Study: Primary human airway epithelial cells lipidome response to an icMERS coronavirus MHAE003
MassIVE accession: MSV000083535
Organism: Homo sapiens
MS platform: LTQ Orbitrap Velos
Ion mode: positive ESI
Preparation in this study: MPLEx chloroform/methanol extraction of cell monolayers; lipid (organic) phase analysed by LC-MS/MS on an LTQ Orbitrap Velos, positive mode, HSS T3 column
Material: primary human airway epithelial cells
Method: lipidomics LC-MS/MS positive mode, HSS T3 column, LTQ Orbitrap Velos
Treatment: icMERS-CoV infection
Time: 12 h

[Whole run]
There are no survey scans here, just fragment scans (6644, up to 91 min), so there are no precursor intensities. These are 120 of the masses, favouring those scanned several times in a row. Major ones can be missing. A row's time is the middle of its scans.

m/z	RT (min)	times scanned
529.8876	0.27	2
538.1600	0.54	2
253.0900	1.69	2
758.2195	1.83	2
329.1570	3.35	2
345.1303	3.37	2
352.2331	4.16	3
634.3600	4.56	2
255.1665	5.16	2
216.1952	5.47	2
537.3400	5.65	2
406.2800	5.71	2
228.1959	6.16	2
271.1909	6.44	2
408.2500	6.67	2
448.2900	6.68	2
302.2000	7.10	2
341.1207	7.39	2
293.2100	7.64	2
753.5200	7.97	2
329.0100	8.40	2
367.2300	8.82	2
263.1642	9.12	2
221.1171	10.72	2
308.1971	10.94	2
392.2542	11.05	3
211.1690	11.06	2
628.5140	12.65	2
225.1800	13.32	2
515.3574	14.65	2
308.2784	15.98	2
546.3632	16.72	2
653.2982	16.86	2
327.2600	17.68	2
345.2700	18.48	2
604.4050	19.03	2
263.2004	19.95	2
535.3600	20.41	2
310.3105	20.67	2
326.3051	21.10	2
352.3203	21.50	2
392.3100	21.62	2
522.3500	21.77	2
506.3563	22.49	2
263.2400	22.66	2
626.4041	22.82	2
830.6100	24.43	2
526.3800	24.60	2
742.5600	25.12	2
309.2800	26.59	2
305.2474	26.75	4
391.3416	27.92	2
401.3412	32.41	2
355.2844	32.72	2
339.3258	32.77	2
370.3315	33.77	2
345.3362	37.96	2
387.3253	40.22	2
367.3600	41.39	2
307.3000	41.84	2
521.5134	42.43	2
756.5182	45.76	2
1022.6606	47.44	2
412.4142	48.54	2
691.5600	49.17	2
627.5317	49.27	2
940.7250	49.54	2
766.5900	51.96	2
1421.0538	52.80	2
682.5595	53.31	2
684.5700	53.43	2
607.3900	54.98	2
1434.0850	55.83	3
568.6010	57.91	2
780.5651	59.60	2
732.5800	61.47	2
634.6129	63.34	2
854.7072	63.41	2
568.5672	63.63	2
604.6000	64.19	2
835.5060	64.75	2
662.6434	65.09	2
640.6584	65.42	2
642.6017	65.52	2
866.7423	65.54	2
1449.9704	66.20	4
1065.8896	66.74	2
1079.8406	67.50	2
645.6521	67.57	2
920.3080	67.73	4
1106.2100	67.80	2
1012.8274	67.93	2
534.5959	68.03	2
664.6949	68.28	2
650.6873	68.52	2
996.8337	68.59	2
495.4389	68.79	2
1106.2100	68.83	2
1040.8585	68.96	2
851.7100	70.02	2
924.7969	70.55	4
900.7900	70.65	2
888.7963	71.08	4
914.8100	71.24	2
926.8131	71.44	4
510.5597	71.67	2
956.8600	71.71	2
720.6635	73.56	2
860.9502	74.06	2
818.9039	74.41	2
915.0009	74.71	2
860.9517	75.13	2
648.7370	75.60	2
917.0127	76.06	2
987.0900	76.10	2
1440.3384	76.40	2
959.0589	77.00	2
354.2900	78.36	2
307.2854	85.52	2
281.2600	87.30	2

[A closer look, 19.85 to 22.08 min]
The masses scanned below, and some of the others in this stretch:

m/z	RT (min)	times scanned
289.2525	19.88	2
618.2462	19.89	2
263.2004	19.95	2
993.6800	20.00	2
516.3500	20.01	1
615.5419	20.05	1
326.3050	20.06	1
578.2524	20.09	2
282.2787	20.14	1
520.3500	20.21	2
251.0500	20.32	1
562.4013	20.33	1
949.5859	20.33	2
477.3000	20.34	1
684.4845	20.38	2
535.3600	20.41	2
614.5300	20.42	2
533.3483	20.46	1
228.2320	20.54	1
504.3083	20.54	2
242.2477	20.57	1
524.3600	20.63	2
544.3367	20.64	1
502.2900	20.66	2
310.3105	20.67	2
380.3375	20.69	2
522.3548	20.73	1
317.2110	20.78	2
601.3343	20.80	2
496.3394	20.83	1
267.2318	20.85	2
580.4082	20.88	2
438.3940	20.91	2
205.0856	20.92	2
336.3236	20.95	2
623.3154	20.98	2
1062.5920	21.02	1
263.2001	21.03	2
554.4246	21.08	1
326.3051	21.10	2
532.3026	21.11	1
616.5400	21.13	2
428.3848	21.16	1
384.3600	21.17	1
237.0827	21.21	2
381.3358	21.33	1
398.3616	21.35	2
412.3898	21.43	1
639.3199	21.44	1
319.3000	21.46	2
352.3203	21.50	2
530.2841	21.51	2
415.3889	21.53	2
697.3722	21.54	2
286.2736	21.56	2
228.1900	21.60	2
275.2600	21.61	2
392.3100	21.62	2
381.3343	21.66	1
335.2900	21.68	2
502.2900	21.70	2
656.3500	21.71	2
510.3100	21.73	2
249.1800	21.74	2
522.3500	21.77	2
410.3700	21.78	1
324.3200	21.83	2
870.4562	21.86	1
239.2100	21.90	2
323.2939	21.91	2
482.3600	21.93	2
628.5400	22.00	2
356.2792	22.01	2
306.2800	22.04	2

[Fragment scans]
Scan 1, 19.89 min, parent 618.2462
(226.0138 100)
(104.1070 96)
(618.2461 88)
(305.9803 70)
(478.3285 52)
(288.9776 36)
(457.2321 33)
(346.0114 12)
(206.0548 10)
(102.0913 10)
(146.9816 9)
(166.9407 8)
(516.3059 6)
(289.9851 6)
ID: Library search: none. Formula candidates: C23H50NNaO10PS2+, score 0.75. Top candidate: [M+Na]+ of C23H50NO10PS2. Under C23H50NNaO10PS2+: fragments: 478.3285 C22H50NNaO6P+, 206.0548 C5H14NNaO4P+, 146.9816 C2H5NaO4P+, 104.1070 C5H14NO+, 102.0913 C5H12NO+.

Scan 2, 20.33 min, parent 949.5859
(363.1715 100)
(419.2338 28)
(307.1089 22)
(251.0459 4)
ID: Best ion formula, uncertain: C56H87O8P2+. Confidence 0.76.
Assigned peaks: 307.1089 C16H20O4P+

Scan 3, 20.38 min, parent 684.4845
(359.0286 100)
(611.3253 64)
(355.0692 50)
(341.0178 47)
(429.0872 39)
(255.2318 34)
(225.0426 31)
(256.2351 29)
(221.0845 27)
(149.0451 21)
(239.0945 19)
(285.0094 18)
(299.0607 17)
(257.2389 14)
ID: Reads as siloxane background ion. Confidence 0.95.

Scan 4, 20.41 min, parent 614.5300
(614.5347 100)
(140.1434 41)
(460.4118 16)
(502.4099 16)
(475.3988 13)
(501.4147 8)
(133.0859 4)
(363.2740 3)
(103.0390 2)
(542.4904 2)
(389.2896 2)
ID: Reads as inorganic or metal-containing ion. This scan alone may not settle the call. Confidence 0.78.

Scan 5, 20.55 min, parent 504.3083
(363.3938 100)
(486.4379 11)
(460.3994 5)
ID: Composition C25H47NO7P+; not identified further. This scan alone may not settle the call. Much of the strong signal is not assigned to this ion.

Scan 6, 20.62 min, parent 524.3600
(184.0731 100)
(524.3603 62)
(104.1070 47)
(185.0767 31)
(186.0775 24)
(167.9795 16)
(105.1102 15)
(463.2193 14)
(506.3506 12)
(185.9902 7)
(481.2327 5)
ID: Best ion formula, uncertain: C26H53NO7P+. What was isolated is the M+2 isotope of that ion. Confidence 0.74.

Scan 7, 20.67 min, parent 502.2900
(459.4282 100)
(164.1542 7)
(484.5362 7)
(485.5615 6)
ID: Composition C23H46NNaO7P+; not identified further. This scan alone may not settle the call. Much of the strong signal is not assigned to this ion.

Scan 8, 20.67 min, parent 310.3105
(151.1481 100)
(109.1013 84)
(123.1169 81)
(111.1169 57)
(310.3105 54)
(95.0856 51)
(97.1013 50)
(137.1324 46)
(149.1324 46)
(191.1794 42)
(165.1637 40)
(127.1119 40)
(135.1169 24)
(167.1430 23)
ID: Best ion formula, uncertain: C20H40NO+. Confidence 0.55.
Assigned peaks: 95.0856 C7H11+; 97.1013 C7H13+; 109.1013 C8H13+; 111.1169 C8H15+ (loss of C12H25NO); 123.1169 C9H15+ (loss of C11H25NO); 127.1119 C8H15O+ (loss of C12H25N); 135.1169 C10H15+; 137.1324 C10H17+ (loss of C10H23NO); 149.1324 C11H17+; 151.1481 C11H19+ (loss of C9H21NO); 165.1637 C12H21+ (loss of C8H19NO); 167.1430 C11H19O+ (loss of C9H21N); 310.3105 C20H40NO+ (precursor)

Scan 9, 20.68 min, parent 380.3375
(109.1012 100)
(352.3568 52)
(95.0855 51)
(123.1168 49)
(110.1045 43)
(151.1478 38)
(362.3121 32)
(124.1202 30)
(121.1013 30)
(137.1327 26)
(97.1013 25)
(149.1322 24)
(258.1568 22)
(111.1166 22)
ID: Best ion formula, uncertain: C20H46NO5+. The call may need more than this one scan. Confidence 0.69.
Ranked candidates for C20H42O5 [M+NH4]+: 3,6,9,12-Tetraoxatetracosan-1-ol, CCCCCCCCCCCCOCCOCCOCCOCCO, p=0.33; 2-[2-[2-(2-dodecan-2-yloxyethoxy)ethoxy]ethoxy]ethanol, CCCCCCCCCCC(C)OCCOCCOCCOCCO, p=0.11; 2-[2-[2-(2-dodecan-3-yloxyethoxy)ethoxy]ethoxy]ethanol, CCCCCCCCCC(CC)OCCOCCOCCOCCO, p=0.03; something else, p=0.53
Assigned peaks: 95.0855 C7H11+; 97.1013 C7H13+; 109.1012 C8H13+; 111.1166 C8H15+; 121.1013 C9H13+; 123.1168 C9H15+; 137.1327 C10H17+; 149.1322 C11H17+; 151.1478 C11H19+

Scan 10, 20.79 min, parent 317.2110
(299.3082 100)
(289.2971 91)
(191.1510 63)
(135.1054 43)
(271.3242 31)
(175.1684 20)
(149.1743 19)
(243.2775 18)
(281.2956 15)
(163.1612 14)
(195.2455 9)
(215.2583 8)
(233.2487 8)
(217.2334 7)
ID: Composition C20H29O3+; not identified further. This scan alone may not settle the call. Much of the strong signal is not assigned to this ion.

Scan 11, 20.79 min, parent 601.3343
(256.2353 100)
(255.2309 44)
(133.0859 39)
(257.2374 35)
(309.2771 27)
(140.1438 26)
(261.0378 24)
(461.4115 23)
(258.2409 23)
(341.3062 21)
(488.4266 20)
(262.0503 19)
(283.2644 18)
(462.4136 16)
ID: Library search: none. No confident formula. By mass alone: 140.1438 C9H18N+.

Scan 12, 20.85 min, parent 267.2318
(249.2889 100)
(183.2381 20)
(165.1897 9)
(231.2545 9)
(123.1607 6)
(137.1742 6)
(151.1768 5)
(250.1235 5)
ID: Composition C17H31O2+; not identified further. This scan alone may not settle the call. Much of the strong signal is not assigned to this ion.

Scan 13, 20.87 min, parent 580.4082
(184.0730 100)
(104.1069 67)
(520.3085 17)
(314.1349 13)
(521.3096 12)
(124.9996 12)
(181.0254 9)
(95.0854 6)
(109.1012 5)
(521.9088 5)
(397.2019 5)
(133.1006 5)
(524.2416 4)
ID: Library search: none. No confident formula. By mass alone: 109.1012 C8H13+, 104.1069 C5H14NO+, 95.0854 C7H11+. Possible markers: 104.1069 (choline).

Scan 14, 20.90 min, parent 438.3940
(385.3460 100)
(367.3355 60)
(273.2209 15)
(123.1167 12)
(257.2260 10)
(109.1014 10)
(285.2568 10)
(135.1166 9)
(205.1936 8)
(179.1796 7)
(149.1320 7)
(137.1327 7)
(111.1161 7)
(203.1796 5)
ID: C27H52NO3+; most likely C27H48O3 as [M+NH4]+. No structure assigned. Confidence 0.79.
Ranked candidates for C27H48O3 [M+NH4]+: Cholestane-3,5,6-triol, CC(C)CCCC(C)C1CCC2C3CC(O)C4(O)CC(O)CCC4(C)C3CCC12C, p=0.07; 5beta-Cholestane-3beta,7alpha,25-triol, CC(CCCC(C)(C)O)C1CCC2C3C(O)CC4CC(O)CCC4(C)C3CCC12C, p=0.04; 5beta-cholestane-3alpha,7alpha,12alpha-triol, CC(C)CCCC(C)C1CCC2C3C(O)CC4CC(O)CCC4(C)C3CC(O)C12C, p=0.04; something else, p=0.85
Assigned peaks: 109.1014 C8H13+; 111.1161 C8H15+; 123.1167 C9H15+; 135.1166 C10H15+; 137.1327 C10H17+; 149.1320 C11H17+; 179.1796 C13H23+; 203.1796 C15H23+; 367.3355 C27H43+; 385.3460 C27H45O+ (loss of 2 H2O + NH3)

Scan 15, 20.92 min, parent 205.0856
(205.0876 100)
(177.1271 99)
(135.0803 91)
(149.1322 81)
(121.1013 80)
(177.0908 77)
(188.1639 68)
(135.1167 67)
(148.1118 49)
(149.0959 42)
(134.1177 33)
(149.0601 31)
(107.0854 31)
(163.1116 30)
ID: Composition C12H13O3+; not identified further.

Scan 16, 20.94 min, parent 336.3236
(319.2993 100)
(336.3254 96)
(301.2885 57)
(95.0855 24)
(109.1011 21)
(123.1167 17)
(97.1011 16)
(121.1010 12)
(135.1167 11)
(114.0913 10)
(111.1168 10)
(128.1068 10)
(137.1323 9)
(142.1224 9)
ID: A weak lead: FA 22:2 amide, C22H41NO, [M+H]+. Confidence 0.81.
Assigned peaks: 95.0855 C7H11+; 97.1011 C7H13+; 109.1011 C8H13+; 111.1168 C8H15+; 114.0913 C6H12NO+; 121.1010 C9H13+; 123.1167 C9H15+; 128.1068 C7H14NO+; 135.1167 C10H15+; 137.1323 C10H17+ (loss of C12H25NO); 142.1224 C8H16NO+ (loss of C14H26); 301.2885 C22H37+ (loss of H2O + NH3); 319.2993 C22H39O+ (loss of NH3); 336.3254 C22H42NO+ (precursor)

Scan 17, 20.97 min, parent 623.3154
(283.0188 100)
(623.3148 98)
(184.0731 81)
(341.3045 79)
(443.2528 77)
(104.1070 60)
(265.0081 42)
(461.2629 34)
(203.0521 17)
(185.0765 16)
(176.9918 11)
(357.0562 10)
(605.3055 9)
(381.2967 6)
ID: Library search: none. Formula candidates: C31H47N2O11+, score 0.38. Precursor loses C6H10O5 to 461.2629, C6H12O6 to 443.2528. By mass alone: 104.1070 C5H14NO+. Possible markers: 104.1070 (choline).

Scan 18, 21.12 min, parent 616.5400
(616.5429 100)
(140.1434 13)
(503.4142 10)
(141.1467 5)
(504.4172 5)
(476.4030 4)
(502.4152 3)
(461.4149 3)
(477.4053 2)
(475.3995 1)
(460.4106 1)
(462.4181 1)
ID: Reads as inorganic or metal-containing ion. This scan alone may not settle the call. Confidence 0.78.

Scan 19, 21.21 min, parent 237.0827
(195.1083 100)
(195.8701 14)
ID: Reads as inorganic or metal-containing ion. This scan alone may not settle the call. Confidence 0.91.

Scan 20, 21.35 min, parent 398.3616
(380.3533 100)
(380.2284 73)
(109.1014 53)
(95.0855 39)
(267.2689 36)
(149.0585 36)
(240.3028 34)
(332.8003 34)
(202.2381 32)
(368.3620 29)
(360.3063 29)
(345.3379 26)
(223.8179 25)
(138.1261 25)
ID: Composition C24H48NO3+; not identified further.

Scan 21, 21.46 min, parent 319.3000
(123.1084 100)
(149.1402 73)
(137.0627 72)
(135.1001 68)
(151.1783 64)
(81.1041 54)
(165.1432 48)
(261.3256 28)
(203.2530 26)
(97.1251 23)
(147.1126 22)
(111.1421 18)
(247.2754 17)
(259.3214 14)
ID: Composition C22H39O+; not identified further. This scan alone may not settle the call. Much of the strong signal is not assigned to this ion.

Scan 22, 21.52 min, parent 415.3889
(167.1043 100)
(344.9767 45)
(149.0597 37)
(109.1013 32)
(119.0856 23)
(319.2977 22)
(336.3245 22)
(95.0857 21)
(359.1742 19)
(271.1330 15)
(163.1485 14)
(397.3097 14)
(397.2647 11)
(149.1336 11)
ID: Best ion formula, uncertain: C24H51N2O3+. This ion alone may not settle the call.

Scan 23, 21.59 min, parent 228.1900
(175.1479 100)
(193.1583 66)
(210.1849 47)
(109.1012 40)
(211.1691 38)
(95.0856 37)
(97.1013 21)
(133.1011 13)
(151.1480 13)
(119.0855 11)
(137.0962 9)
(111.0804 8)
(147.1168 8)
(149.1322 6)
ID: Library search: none. No confident formula.

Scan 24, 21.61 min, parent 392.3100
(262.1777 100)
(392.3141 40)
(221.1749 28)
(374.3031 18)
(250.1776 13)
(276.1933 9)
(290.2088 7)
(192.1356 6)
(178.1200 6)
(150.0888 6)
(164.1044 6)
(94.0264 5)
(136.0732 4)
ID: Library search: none. Formula candidates: C19H42N3O5+, score 0.74. Top candidate: [M+H]+ of C19H41N3O5. Under C19H42N3O5+: fragments: 374.3031 C19H40N3O4+, 221.1749 C11H25O4+.

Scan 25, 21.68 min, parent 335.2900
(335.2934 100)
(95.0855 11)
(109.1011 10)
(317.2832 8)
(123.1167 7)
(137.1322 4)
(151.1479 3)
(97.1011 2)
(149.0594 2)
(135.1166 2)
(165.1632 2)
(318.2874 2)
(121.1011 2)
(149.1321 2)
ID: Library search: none. Formula candidates: C20H40NaO2+, score 0.10. By mass alone: 135.1166 C10H15+, 123.1167 C9H15+, 121.1011 C9H13+, 109.1011 C8H13+, 97.1011 C7H13+, 95.0855 C7H11+.

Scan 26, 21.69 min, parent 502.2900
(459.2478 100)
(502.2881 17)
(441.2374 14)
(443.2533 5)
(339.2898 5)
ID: Probably LPE 18:1, C23H46NO7P, as [M+Na]+. Confidence 0.79.
Assigned peaks: 339.2898 C21H39O3+ (loss of C2H7NNaO4P); 441.2374 C21H39NaO6P+ (loss of C2H7NO); 459.2478 C21H41NaO7P+ (loss of C2H5N); 502.2881 C23H46NNaO7P+ (precursor)

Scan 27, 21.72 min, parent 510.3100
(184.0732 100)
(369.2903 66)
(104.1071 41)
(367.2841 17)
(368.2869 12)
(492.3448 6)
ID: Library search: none. No confident formula. Precursor loses C2H8NO4P to 369.2903. By mass alone: 104.1071 C5H14NO+. Possible markers: 104.1071 (choline).

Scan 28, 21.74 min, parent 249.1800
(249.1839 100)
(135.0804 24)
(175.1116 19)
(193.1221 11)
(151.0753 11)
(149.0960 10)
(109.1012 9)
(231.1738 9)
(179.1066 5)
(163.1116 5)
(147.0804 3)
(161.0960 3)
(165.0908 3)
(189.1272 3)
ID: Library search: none. No confident formula.

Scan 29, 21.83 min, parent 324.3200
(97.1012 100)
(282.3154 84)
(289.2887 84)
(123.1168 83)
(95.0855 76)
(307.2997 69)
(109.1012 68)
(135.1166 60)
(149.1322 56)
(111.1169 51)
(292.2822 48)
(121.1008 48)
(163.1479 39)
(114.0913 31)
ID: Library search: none. No confident formula. By mass alone: 123.1168 C9H15+, 121.1008 C9H13+, 111.1169 C8H15+, 109.1012 C8H13+, 97.1012 C7H13+, 95.0855 C7H11+.

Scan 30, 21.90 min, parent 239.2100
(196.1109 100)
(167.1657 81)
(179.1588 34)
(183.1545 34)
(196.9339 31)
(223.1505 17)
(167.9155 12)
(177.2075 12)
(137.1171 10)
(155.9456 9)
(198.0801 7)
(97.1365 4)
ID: Composition C14H27N2O+; not identified further. This scan alone may not settle the call. Much of the strong signal is not assigned to this ion.

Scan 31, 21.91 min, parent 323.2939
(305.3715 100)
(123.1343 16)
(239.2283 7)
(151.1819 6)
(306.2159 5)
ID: Composition C21H39O2+; not identified further. This scan alone may not settle the call. Much of the strong signal is not assigned to this ion.

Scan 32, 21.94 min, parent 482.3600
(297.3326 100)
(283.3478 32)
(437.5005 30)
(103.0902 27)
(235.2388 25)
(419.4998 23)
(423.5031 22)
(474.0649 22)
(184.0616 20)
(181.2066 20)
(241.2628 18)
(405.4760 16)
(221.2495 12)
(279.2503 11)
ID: Composition C24H53NO6P+; not identified further. This scan alone may not settle the call.

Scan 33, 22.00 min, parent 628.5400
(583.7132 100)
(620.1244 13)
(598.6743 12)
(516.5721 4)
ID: Reads as inorganic or metal-containing ion. Confidence 0.65.

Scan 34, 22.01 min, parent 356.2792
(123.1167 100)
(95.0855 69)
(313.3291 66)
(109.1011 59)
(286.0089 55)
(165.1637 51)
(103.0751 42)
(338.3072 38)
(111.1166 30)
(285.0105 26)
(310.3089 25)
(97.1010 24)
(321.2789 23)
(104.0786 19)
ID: Best ion formula, uncertain: C20H38NO4+. This scan alone may not settle the call. Confidence 0.59.
Assigned peaks: 95.0855 C7H11+; 97.1010 C7H13+; 103.0751 C5H11O2+; 109.1011 C8H13+; 111.1166 C8H15+; 123.1167 C9H15+; 165.1637 C12H21+ (loss of C8H17NO4)

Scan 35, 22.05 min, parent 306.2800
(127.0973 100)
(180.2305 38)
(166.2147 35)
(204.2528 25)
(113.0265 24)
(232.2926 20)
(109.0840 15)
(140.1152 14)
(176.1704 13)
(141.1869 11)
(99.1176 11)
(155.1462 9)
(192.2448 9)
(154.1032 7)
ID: Composition C20H36NO+; not identified further. This scan alone may not settle the call. Much of the strong signal is not assigned to this ion.

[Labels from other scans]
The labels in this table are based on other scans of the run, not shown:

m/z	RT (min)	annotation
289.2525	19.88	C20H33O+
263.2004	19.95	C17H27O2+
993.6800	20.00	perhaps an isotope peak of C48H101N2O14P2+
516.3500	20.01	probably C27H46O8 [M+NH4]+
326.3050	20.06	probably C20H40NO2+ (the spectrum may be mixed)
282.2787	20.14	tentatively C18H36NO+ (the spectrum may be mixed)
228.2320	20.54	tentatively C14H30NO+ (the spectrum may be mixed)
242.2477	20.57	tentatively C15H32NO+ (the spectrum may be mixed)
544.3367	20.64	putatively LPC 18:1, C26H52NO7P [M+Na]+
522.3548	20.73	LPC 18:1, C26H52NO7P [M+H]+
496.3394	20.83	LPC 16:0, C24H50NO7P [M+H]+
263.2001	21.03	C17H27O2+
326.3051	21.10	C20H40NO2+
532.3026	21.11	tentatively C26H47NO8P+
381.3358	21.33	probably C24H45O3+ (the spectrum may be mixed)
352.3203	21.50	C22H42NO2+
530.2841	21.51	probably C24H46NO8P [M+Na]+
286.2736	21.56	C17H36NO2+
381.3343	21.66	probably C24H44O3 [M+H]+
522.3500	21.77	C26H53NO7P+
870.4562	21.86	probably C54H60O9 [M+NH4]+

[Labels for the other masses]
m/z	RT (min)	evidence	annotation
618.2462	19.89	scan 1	unlabelled
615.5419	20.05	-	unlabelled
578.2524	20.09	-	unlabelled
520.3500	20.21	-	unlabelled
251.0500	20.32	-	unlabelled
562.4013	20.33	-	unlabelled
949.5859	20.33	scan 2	tentatively C56H87O8P2+
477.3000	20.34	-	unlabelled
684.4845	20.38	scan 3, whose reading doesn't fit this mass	unlabelled
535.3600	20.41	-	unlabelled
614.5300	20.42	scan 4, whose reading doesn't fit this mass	unlabelled
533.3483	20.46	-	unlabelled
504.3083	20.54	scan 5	probably C25H47NO7P+ (the spectrum may be mixed)
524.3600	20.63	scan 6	perhaps an isotope peak of C26H53NO7P+
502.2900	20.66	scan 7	probably C23H46NNaO7P+ (the spectrum may be mixed)
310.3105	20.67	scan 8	tentatively C20H40NO+
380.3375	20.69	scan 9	tentatively C20H46NO5+
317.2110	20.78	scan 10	probably C20H29O3+ (the spectrum may be mixed)
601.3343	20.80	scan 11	unlabelled
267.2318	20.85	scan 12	probably C17H31O2+ (the spectrum may be mixed)
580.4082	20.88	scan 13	unlabelled
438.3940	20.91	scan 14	probably C27H48O3 [M+NH4]+
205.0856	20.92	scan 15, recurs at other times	probably C12H13O3+ (perhaps background, or a peak's tail)
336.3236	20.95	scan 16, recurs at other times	tentatively FA 22:2 amide, C22H41NO [M+H]+, usually a lab contaminant (perhaps background, or a peak's tail)
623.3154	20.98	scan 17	unlabelled
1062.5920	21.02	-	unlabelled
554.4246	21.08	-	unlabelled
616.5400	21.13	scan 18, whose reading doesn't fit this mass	unlabelled
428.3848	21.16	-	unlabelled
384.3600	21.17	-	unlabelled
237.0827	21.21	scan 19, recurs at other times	probably an inorganic or metal-containing ion (perhaps background, or a peak's tail)
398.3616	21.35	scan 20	probably C24H48NO3+
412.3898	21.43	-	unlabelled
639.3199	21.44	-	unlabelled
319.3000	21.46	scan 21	probably C22H39O+ (the spectrum may be mixed)
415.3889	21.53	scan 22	tentatively C24H51N2O3+
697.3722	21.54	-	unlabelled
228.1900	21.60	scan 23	unlabelled
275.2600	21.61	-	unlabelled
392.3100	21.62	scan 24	unlabelled
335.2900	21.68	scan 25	unlabelled
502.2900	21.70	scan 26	likely LPE 18:1, C23H46NO7P [M+Na]+
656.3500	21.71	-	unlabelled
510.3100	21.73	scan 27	unlabelled
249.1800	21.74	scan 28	unlabelled
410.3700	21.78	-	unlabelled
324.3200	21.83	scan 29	unlabelled
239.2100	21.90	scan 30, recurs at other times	probably C14H27N2O+ (the spectrum may be mixed) (perhaps background, or a peak's tail)
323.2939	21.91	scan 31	probably C21H39O2+ (the spectrum may be mixed)
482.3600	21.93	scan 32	probably C24H53NO6P+
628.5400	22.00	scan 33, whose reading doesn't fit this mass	unlabelled
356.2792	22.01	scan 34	tentatively C20H38NO4+
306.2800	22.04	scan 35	probably C20H36NO+ (the spectrum may be mixed)